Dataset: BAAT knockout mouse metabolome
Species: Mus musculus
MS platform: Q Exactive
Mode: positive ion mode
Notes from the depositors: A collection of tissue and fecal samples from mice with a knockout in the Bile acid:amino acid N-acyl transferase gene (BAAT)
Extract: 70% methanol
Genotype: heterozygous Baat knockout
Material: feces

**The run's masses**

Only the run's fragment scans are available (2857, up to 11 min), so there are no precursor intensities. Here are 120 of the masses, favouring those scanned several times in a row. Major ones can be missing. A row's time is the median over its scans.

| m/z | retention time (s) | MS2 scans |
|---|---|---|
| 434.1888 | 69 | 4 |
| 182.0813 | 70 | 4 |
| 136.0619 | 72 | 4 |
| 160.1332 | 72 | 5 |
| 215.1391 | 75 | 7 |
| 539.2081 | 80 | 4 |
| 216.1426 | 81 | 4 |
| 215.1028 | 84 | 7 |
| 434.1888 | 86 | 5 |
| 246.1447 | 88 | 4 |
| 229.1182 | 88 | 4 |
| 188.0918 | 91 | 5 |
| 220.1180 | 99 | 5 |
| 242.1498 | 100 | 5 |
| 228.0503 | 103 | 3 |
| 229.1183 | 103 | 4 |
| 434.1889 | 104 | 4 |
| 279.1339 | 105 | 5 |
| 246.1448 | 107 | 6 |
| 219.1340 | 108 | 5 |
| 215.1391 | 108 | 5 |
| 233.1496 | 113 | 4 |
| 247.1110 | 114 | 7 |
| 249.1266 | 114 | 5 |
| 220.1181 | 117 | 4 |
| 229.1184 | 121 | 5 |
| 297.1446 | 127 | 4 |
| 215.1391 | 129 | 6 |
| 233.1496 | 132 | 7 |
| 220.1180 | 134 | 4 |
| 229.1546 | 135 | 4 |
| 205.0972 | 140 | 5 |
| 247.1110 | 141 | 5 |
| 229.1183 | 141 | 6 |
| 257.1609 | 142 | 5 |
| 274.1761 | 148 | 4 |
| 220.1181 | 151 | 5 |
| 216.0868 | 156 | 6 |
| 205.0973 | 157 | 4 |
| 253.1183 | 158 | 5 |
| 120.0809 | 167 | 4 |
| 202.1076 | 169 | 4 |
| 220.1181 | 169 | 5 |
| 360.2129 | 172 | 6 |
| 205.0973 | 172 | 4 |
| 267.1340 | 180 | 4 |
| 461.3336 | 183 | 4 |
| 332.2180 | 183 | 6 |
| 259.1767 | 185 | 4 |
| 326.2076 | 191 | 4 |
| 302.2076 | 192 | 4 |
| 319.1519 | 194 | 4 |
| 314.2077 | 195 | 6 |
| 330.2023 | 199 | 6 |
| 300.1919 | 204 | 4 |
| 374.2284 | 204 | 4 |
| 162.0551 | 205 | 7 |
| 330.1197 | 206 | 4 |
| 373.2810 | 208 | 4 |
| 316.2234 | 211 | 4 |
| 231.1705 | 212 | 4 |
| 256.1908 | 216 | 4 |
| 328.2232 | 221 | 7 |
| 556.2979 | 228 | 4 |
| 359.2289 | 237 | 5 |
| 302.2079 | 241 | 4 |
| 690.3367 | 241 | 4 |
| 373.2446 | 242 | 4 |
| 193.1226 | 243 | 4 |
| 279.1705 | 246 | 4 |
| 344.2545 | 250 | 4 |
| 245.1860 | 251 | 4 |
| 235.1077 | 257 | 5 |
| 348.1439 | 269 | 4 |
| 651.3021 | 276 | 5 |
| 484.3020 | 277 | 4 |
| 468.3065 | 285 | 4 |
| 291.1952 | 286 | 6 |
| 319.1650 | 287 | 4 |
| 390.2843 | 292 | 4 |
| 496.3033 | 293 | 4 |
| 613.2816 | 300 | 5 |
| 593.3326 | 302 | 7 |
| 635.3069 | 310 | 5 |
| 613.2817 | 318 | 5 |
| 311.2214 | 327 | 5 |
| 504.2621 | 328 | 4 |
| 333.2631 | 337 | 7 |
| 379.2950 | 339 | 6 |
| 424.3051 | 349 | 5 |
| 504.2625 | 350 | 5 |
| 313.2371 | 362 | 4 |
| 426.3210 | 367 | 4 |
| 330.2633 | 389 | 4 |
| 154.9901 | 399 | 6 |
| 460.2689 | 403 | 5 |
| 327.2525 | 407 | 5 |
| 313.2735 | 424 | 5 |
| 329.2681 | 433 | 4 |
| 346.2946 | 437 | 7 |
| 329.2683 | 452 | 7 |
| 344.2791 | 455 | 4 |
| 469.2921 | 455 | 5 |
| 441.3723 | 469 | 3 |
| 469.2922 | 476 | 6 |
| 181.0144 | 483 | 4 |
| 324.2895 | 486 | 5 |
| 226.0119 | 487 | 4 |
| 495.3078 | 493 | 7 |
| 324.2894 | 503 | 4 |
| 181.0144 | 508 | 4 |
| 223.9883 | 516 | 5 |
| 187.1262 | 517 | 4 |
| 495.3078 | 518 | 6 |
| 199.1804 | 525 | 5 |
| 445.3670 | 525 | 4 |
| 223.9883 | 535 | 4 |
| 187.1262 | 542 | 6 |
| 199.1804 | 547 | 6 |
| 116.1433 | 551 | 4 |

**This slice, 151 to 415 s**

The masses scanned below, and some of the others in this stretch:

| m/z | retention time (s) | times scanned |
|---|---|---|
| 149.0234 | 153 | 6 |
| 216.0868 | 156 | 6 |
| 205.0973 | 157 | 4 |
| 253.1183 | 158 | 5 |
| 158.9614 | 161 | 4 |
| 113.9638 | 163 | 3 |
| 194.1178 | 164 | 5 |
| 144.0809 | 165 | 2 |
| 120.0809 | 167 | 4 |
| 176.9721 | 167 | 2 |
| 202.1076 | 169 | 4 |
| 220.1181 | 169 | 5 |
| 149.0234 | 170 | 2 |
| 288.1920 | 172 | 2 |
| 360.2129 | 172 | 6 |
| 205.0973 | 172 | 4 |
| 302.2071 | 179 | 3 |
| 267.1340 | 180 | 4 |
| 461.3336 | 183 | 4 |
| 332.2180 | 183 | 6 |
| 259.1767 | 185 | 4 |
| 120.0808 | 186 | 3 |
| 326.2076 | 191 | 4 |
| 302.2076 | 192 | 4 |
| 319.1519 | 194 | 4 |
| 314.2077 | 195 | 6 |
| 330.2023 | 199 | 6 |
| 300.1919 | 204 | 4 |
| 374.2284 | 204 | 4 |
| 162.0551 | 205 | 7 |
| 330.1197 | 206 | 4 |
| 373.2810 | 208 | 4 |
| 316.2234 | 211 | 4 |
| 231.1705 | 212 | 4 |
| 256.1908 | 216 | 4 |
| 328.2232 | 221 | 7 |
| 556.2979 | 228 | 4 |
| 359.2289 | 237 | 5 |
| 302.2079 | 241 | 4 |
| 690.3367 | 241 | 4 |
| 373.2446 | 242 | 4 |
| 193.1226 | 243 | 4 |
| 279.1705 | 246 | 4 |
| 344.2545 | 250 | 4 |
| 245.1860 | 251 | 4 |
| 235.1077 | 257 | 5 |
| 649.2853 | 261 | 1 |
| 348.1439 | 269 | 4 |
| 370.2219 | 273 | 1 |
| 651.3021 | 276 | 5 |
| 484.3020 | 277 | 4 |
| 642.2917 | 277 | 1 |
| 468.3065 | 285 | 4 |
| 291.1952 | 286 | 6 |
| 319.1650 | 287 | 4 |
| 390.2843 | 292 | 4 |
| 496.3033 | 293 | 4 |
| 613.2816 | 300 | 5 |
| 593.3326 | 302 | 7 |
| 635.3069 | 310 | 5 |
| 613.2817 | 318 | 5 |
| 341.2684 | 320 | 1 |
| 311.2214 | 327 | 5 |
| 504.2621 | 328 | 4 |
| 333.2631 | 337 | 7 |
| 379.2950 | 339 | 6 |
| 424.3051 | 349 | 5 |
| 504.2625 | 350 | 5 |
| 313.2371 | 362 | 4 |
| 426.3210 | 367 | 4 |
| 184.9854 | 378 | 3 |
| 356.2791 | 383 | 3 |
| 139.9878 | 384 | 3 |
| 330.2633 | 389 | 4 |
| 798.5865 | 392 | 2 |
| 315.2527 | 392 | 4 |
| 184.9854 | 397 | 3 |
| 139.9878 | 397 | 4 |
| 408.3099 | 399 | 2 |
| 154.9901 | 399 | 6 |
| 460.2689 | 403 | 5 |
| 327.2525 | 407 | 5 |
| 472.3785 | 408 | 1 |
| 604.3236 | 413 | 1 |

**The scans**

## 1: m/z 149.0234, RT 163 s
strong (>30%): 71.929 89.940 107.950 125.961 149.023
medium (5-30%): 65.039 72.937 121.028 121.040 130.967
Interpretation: The ion is C8H5O3+. May be an in-source fragment.

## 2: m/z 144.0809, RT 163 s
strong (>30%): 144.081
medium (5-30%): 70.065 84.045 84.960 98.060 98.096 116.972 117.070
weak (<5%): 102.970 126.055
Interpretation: Tentative composition C10H10N+. A better scan would help confirm this.

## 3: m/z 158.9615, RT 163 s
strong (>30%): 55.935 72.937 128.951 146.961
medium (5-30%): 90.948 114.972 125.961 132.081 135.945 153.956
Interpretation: Likely salt cluster ion. (p = 0.80)

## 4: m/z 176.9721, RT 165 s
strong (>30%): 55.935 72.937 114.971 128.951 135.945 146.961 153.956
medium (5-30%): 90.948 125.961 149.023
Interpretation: Likely inorganic or metal-containing ion. (p = 0.80)

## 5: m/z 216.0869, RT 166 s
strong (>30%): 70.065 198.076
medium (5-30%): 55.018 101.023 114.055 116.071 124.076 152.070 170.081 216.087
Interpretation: Likely Succinyl-L-proline, O=C(O)CCC(=O)N1CCCC1C(=O)O (C9H13NO5, [M+H]+). (p = 0.78). Class: Carboxylic acids and derivatives.
Candidates for C9H13NO5 [M+H]+, with the chance of each: Succinyl-L-proline, O=C(O)CCC(=O)N1CCCC1C(=O)O 0.78 | none of these 0.22
Peak assignments: m/z 55.018 C3H3O+ | m/z 70.065 C4H8N+ pyrrolinium (proline/pyrrolidine immonium) | m/z 101.023 C4H5O3+ | m/z 114.055 C5H8NO2+ | m/z 116.071 C5H10NO2+ | m/z 124.076 C7H10NO+ | m/z 152.070 C8H10NO2+ | m/z 170.081 C8H12NO3+ | m/z 198.076 C9H12NO4+ | m/z 216.087 precursor

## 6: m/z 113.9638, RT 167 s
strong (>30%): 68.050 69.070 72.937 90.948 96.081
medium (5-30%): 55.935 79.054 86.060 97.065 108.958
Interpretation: Reads as iron adduct ion (FeC2H4NO+). (p = 0.97)

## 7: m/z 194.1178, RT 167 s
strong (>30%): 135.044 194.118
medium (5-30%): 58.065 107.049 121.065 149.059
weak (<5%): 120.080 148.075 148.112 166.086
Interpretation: [M]+ of C11H16NO2; best candidate, uncertain: (4-carboxyphenyl)methyl-trimethylazanium, C[N+](C)(C)Cc1ccc(C(=O)O)cc1. (p = 0.56).
Candidates for C11H16NO2 [M]+, with the chance of each: (4-carboxyphenyl)methyl-trimethylazanium, C[N+](C)(C)Cc1ccc(C(=O)O)cc1 0.56 | (3-carboxyphenyl)methyl-trimethylazanium, C[N+](C)(C)Cc1cccc(C(=O)O)c1 0.06 | none of these 0.38
Peak assignments: m/z 58.065 C3H8N+ | m/z 107.049 C7H7O+ | m/z 120.080 C8H10N+ | m/z 121.065 C8H9O+ | m/z 135.044 C8H7O2+ | m/z 148.075 C9H10NO+ | m/z 148.112 C10H14N+ | m/z 149.059 C9H9O2+ | m/z 194.118 precursor

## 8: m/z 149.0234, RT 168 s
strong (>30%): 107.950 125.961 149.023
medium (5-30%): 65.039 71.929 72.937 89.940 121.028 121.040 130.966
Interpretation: The ion is C8H5O3+. May be an in-source fragment.

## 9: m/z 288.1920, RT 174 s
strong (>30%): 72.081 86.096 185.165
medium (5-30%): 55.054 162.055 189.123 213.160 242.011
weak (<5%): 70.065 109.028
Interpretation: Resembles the [M+H]+ spectrum of ValylIsoleucine (CCC(C)C(NC(=O)C(N)C(C)C)C(=O)O, m/z 231.1703); the precursor differs by +C2H3NO. Formula C13H25N3O4, [M+H]+. The scaffold is a hypothesis.
Peak assignments: m/z 55.054 C4H7+ | m/z 70.065 C4H8N+ | m/z 72.081 C4H10N+ | m/z 86.096 C5H12N+ | m/z 185.165 C10H21N2O+ | m/z 189.123 C8H17N2O3+

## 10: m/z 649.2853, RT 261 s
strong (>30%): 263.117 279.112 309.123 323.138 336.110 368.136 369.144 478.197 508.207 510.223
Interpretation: The ion is C34H41N4O9+. This ion alone may not settle the call. (p = 0.90).
Peak assignments: m/z 263.117 C17H15N2O+ | m/z 279.112 C17H15N2O2+ | m/z 309.123 C18H17N2O3+ | m/z 323.138 C19H19N2O3+ | m/z 336.110 C19H16N2O4+• | m/z 368.136 C20H20N2O5+• | m/z 369.144 C20H21N2O5+ | m/z 478.197 C26H28N3O6+ | m/z 508.207 C27H30N3O7+ | m/z 510.223 C27H32N3O7+

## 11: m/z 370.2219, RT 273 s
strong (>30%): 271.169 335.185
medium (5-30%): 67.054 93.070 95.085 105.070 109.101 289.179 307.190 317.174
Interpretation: Tentative composition C19H32NO6+. (p = 0.72).
Peak assignments: m/z 67.054 C5H7+ | m/z 93.070 C7H9+ | m/z 95.085 C7H11+ | m/z 105.070 C8H9+ | m/z 109.101 C8H13+ | m/z 271.169 C18H23O2+ | m/z 289.179 C18H25O3+ | m/z 307.190 C18H27O4+ | m/z 317.174 C19H25O4+ | m/z 335.185 C19H27O5+

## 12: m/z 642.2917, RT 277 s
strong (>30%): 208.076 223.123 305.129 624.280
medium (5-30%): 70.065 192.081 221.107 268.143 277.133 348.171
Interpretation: C35H40N5O7+; most likely C35H39N5O7 as [M+H]+. No structure assigned. (p = 0.96).
Peak assignments: m/z 70.065 C4H8N+ | m/z 192.081 C14H10N+ | m/z 208.076 C14H10NO+ | m/z 221.107 C15H13N2+ | m/z 223.123 C15H15N2+ | m/z 277.133 C18H17N2O+ | m/z 305.129 C19H17N2O2+ | m/z 348.171 C21H22N3O2+ | m/z 624.280 C35H38N5O6+

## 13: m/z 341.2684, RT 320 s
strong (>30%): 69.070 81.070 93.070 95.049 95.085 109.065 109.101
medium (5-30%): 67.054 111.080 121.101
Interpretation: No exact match. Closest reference: FA 18:1;O2 ([M+H]+ 315.2530), shifted by +26.0157 (+C2H2). That gives C20H36O4 ([M+H]+). Treat the relationship as a lead only.
Peak assignments: m/z 67.054 C5H7+ | m/z 69.070 C5H9+ | m/z 81.070 C6H9+ | m/z 93.070 C7H9+ | m/z 95.049 C6H7O+ | m/z 95.085 C7H11+ | m/z 109.065 C7H9O+ | m/z 109.101 C8H13+ | m/z 111.080 C7H11O+ | m/z 121.101 C9H13+

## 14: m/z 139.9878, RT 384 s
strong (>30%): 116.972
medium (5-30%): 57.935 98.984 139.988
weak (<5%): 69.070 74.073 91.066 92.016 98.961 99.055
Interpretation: Likely inorganic or metal-containing ion. (p = 0.80)

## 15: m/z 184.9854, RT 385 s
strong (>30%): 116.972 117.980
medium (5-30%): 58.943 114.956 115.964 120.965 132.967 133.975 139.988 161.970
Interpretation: Likely inorganic or metal-containing ion. (p = 0.80)

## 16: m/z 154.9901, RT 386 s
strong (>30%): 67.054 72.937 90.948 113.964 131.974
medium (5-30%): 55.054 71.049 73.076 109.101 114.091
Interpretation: Reads as iron adduct ion (FeC4H7N2O+). (p = 0.95)

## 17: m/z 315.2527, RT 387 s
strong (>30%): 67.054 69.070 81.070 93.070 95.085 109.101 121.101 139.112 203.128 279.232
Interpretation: A weak lead: FA 18:1;O2, C18H34O4, [M+H]+. (p = 0.55).
Peak assignments: m/z 67.054 C5H7+ | m/z 69.070 C5H9+ | m/z 81.070 C6H9+ | m/z 93.070 C7H9+ | m/z 95.085 C7H11+ | m/z 109.101 C8H13+ | m/z 121.101 C9H13+ | m/z 139.112 C9H15O+ | m/z 203.128 C10H19O4+ | m/z 279.232 C18H31O2+

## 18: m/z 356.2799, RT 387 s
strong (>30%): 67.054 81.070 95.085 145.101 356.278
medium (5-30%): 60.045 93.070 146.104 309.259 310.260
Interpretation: The ion is C20H38NO4+. A better scan would help confirm this. (p = 0.97).
Peak assignments: m/z 60.045 C2H6NO+ | m/z 67.054 C5H7+ | m/z 81.070 C6H9+ | m/z 93.070 C7H9+ | m/z 95.085 C7H11+ | m/z 145.101 C11H13+ | m/z 356.278 precursor

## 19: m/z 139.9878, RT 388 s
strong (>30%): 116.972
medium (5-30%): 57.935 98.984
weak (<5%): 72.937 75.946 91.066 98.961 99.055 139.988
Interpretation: Likely inorganic or metal-containing ion. A better scan would help confirm this. (p = 0.78)

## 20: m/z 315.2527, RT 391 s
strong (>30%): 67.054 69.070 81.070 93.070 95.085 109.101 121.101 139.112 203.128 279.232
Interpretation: A weak lead: FA 18:1;O2, C18H34O4, [M+H]+. (p = 0.55).
Peak assignments: m/z 67.054 C5H7+ | m/z 69.070 C5H9+ | m/z 81.070 C6H9+ | m/z 93.070 C7H9+ | m/z 95.085 C7H11+ | m/z 109.101 C8H13+ | m/z 121.101 C9H13+ | m/z 139.112 C9H15O+ | m/z 203.128 C10H19O4+ | m/z 279.232 C18H31O2+

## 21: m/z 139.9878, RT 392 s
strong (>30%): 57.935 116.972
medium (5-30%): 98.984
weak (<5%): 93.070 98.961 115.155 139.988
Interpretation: Likely inorganic or metal-containing ion. (p = 0.80)

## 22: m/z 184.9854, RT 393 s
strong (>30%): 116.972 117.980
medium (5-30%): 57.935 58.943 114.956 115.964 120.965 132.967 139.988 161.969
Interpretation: Likely inorganic or metal-containing ion. (p = 0.80)

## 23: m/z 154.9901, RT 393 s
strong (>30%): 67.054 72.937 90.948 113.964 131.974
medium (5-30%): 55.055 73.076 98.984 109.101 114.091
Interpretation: Reads as iron adduct ion (FeC4H7N2O+). (p = 0.95)

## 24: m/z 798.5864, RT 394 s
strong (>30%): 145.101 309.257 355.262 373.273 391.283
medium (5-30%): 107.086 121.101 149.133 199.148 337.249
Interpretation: [2M+NH4]+ of C24H38O4; probably 12-Ketolithocholic acid, CC(CCC(=O)O)C1CCC2C3CCC4CC(O)CCC4(C)C3CC(=O)C12C or a near isomer. (p = 0.78). Class: Steroids and steroid derivatives. This ion alone may not settle the call.
Peak assignments: m/z 107.086 C8H11+ | m/z 121.101 C9H13+ | m/z 145.101 C11H13+ | m/z 149.133 C11H17+ | m/z 199.148 C15H19+ | m/z 309.257 C23H33+ | m/z 355.262 C24H35O2+ | m/z 373.273 C24H37O3+ | m/z 391.283 C24H39O4+

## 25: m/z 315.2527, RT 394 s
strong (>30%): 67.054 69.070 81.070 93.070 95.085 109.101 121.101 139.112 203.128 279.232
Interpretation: A weak lead: FA 18:1;O2, C18H34O4, [M+H]+. (p = 0.55).
Peak assignments: m/z 67.054 C5H7+ | m/z 69.070 C5H9+ | m/z 81.070 C6H9+ | m/z 93.070 C7H9+ | m/z 95.085 C7H11+ | m/z 109.101 C8H13+ | m/z 121.101 C9H13+ | m/z 139.112 C9H15O+ | m/z 203.128 C10H19O4+ | m/z 279.232 C18H31O2+

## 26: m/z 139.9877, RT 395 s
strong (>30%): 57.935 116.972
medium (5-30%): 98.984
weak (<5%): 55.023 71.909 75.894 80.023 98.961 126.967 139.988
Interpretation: Likely inorganic or metal-containing ion. (p = 0.80)

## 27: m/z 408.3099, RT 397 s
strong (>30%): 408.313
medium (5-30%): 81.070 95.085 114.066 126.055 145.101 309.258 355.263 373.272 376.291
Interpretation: Tentative composition C24H42NO4+. (p = 0.90). Class: Steroids and steroid derivatives.
Peak assignments: m/z 81.070 C6H9+ | m/z 95.085 C7H11+ | m/z 145.101 C11H13+ | m/z 309.258 C23H33+ | m/z 355.263 C24H35O2+ | m/z 373.272 C24H37O3+ | m/z 408.313 precursor

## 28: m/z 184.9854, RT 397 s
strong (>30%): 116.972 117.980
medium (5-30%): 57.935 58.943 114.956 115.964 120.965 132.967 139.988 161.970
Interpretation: Likely inorganic or metal-containing ion. (p = 0.80)

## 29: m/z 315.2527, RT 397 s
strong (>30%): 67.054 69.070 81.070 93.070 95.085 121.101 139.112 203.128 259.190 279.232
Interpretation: A weak lead: FA 18:1;O2, C18H34O4, [M+H]+. (p = 0.55).
Peak assignments: m/z 67.054 C5H7+ | m/z 69.070 C5H9+ | m/z 81.070 C6H9+ | m/z 93.070 C7H9+ | m/z 95.085 C7H11+ | m/z 121.101 C9H13+ | m/z 139.112 C9H15O+ | m/z 203.128 C10H19O4+ | m/z 259.190 C14H27O4+ | m/z 279.232 C18H31O2+

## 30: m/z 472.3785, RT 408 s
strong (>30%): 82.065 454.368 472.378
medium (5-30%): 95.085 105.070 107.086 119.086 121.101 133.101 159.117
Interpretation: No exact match. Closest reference: a known compound, CC(=CCCC(C)C1CCC2(C)C3=CCC4C(C)(C)C(=O)CCC4(C)C3CCC12C)C(=O)O ([M+H]+ 455.3520), shifted by +17.0265 (+H3N). That gives C30H50NO3+. The formula is firmer than the structure.
Peak assignments: m/z 95.085 C7H11+ | m/z 105.070 C8H9+ | m/z 107.086 C8H11+ | m/z 119.086 C9H11+ | m/z 121.101 C9H13+ | m/z 133.101 C10H13+ | m/z 159.117 C12H15+ | m/z 454.368 C30H48NO2+ | m/z 472.378 precursor

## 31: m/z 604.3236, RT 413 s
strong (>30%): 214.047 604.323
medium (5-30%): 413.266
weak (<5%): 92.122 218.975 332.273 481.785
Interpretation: C34H47NNaO7+; most likely C34H47NO7 as [M+Na]+. No structure assigned. (p = 0.91). Class: Steroids and steroid derivatives. This ion alone may not settle the call.
Peak assignments: m/z 214.047 C10H9NNaO3+ | m/z 413.266 C24H38NaO4+ | m/z 604.323 precursor

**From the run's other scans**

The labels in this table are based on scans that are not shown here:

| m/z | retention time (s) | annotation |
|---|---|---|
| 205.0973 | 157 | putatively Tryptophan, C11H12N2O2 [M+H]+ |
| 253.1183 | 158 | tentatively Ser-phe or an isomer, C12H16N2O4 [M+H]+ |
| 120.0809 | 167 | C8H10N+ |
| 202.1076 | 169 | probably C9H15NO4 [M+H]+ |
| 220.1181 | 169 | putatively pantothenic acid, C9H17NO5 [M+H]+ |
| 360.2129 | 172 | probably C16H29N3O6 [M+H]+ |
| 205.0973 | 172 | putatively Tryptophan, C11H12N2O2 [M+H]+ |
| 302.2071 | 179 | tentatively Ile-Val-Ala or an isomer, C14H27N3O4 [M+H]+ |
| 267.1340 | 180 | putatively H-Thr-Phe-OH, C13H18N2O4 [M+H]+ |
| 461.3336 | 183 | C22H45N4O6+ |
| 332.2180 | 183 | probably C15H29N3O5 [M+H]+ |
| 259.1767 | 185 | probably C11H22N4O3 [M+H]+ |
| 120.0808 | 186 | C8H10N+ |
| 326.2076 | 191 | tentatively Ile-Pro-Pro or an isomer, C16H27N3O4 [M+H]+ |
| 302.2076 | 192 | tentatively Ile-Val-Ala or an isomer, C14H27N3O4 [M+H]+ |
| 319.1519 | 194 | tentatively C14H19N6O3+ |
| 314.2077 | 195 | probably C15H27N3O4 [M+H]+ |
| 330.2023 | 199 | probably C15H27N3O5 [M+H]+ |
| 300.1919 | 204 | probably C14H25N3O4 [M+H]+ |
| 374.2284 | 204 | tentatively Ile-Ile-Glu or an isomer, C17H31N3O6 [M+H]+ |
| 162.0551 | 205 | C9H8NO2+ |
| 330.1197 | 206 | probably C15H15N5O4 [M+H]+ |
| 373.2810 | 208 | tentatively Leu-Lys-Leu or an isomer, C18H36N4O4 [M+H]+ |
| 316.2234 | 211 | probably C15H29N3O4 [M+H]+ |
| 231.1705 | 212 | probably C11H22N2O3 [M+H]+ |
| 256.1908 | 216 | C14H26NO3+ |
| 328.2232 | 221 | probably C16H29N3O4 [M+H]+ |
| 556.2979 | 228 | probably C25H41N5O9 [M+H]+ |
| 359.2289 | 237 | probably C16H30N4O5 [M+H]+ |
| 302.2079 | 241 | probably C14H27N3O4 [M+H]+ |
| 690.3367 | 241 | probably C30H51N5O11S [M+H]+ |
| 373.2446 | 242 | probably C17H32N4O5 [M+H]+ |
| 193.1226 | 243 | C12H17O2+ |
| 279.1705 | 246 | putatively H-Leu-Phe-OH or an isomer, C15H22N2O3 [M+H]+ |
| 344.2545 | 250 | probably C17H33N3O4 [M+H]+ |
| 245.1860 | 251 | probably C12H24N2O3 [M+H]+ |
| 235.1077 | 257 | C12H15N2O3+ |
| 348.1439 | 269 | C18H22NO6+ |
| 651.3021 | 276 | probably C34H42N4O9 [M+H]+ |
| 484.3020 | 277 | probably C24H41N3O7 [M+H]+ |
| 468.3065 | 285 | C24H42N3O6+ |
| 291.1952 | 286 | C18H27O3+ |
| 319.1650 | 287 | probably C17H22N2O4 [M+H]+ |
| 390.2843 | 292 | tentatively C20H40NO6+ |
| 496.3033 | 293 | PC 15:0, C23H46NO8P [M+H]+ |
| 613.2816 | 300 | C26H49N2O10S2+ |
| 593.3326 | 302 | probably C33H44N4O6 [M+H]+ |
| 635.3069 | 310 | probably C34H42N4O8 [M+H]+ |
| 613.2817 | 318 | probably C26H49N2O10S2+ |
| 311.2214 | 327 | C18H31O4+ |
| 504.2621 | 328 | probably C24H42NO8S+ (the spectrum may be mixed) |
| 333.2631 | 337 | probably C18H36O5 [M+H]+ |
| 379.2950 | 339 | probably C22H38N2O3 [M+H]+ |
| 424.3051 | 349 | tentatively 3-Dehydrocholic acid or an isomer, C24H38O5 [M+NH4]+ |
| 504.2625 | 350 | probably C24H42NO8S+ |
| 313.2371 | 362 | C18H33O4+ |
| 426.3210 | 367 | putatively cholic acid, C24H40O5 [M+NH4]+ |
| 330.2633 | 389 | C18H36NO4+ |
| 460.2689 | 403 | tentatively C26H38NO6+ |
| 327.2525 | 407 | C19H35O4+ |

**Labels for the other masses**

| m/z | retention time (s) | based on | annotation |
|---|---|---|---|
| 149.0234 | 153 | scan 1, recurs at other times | probably C8H5O3+ (perhaps background, or a peak's tail) |
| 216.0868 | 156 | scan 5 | likely Succinyl-L-proline, C9H13NO5 [M+H]+ |
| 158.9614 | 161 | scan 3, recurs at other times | probably a salt cluster ion (perhaps background, or a peak's tail) |
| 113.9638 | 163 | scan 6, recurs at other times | probably an iron adduct ion (perhaps background, or a peak's tail) |
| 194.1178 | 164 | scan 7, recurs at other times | tentatively (4-carboxyphenyl)methyl-trimethylazanium, C11H16NO2 [M]+, usually a lab contaminant (perhaps background, or a peak's tail) |
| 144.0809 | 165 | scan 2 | tentatively C10H10N+ |
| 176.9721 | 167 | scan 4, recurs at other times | probably an inorganic or metal-containing ion (perhaps background, or a peak's tail) |
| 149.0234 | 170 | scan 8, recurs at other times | probably C8H5O3+ (perhaps background, or a peak's tail) |
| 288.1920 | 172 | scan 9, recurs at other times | probably C13H25N3O4 [M+H]+ (perhaps background, or a peak's tail) |
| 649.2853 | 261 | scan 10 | probably C34H41N4O9+ |
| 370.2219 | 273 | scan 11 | tentatively C19H32NO6+ |
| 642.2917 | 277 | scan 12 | probably C35H39N5O7 [M+H]+ |
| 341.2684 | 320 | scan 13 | probably C20H36O4 [M+H]+ |
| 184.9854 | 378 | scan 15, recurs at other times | probably an inorganic or metal-containing ion (perhaps background, or a peak's tail) |
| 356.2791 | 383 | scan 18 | probably C20H38NO4+ |
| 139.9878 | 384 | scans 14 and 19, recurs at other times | probably an inorganic or metal-containing ion (perhaps background, or a peak's tail) |
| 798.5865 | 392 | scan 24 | likely 12-Ketolithocholic acid or an isomer, C24H38O4 [2M+NH4]+ |
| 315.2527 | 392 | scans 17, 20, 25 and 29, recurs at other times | tentatively FA 18:1;O2, C18H34O4 [M+H]+ (perhaps background, or a peak's tail) |
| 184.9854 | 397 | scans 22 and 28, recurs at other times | probably an inorganic or metal-containing ion (perhaps background, or a peak's tail) |
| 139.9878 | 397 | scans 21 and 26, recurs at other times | probably an inorganic or metal-containing ion (perhaps background, or a peak's tail) |
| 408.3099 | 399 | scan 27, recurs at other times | tentatively C24H42NO4+ (perhaps background, or a peak's tail) |
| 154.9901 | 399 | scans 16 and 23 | probably an iron adduct ion |
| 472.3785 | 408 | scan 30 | C30H50NO3+ |
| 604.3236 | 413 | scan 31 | probably C34H47NO7 [M+Na]+ |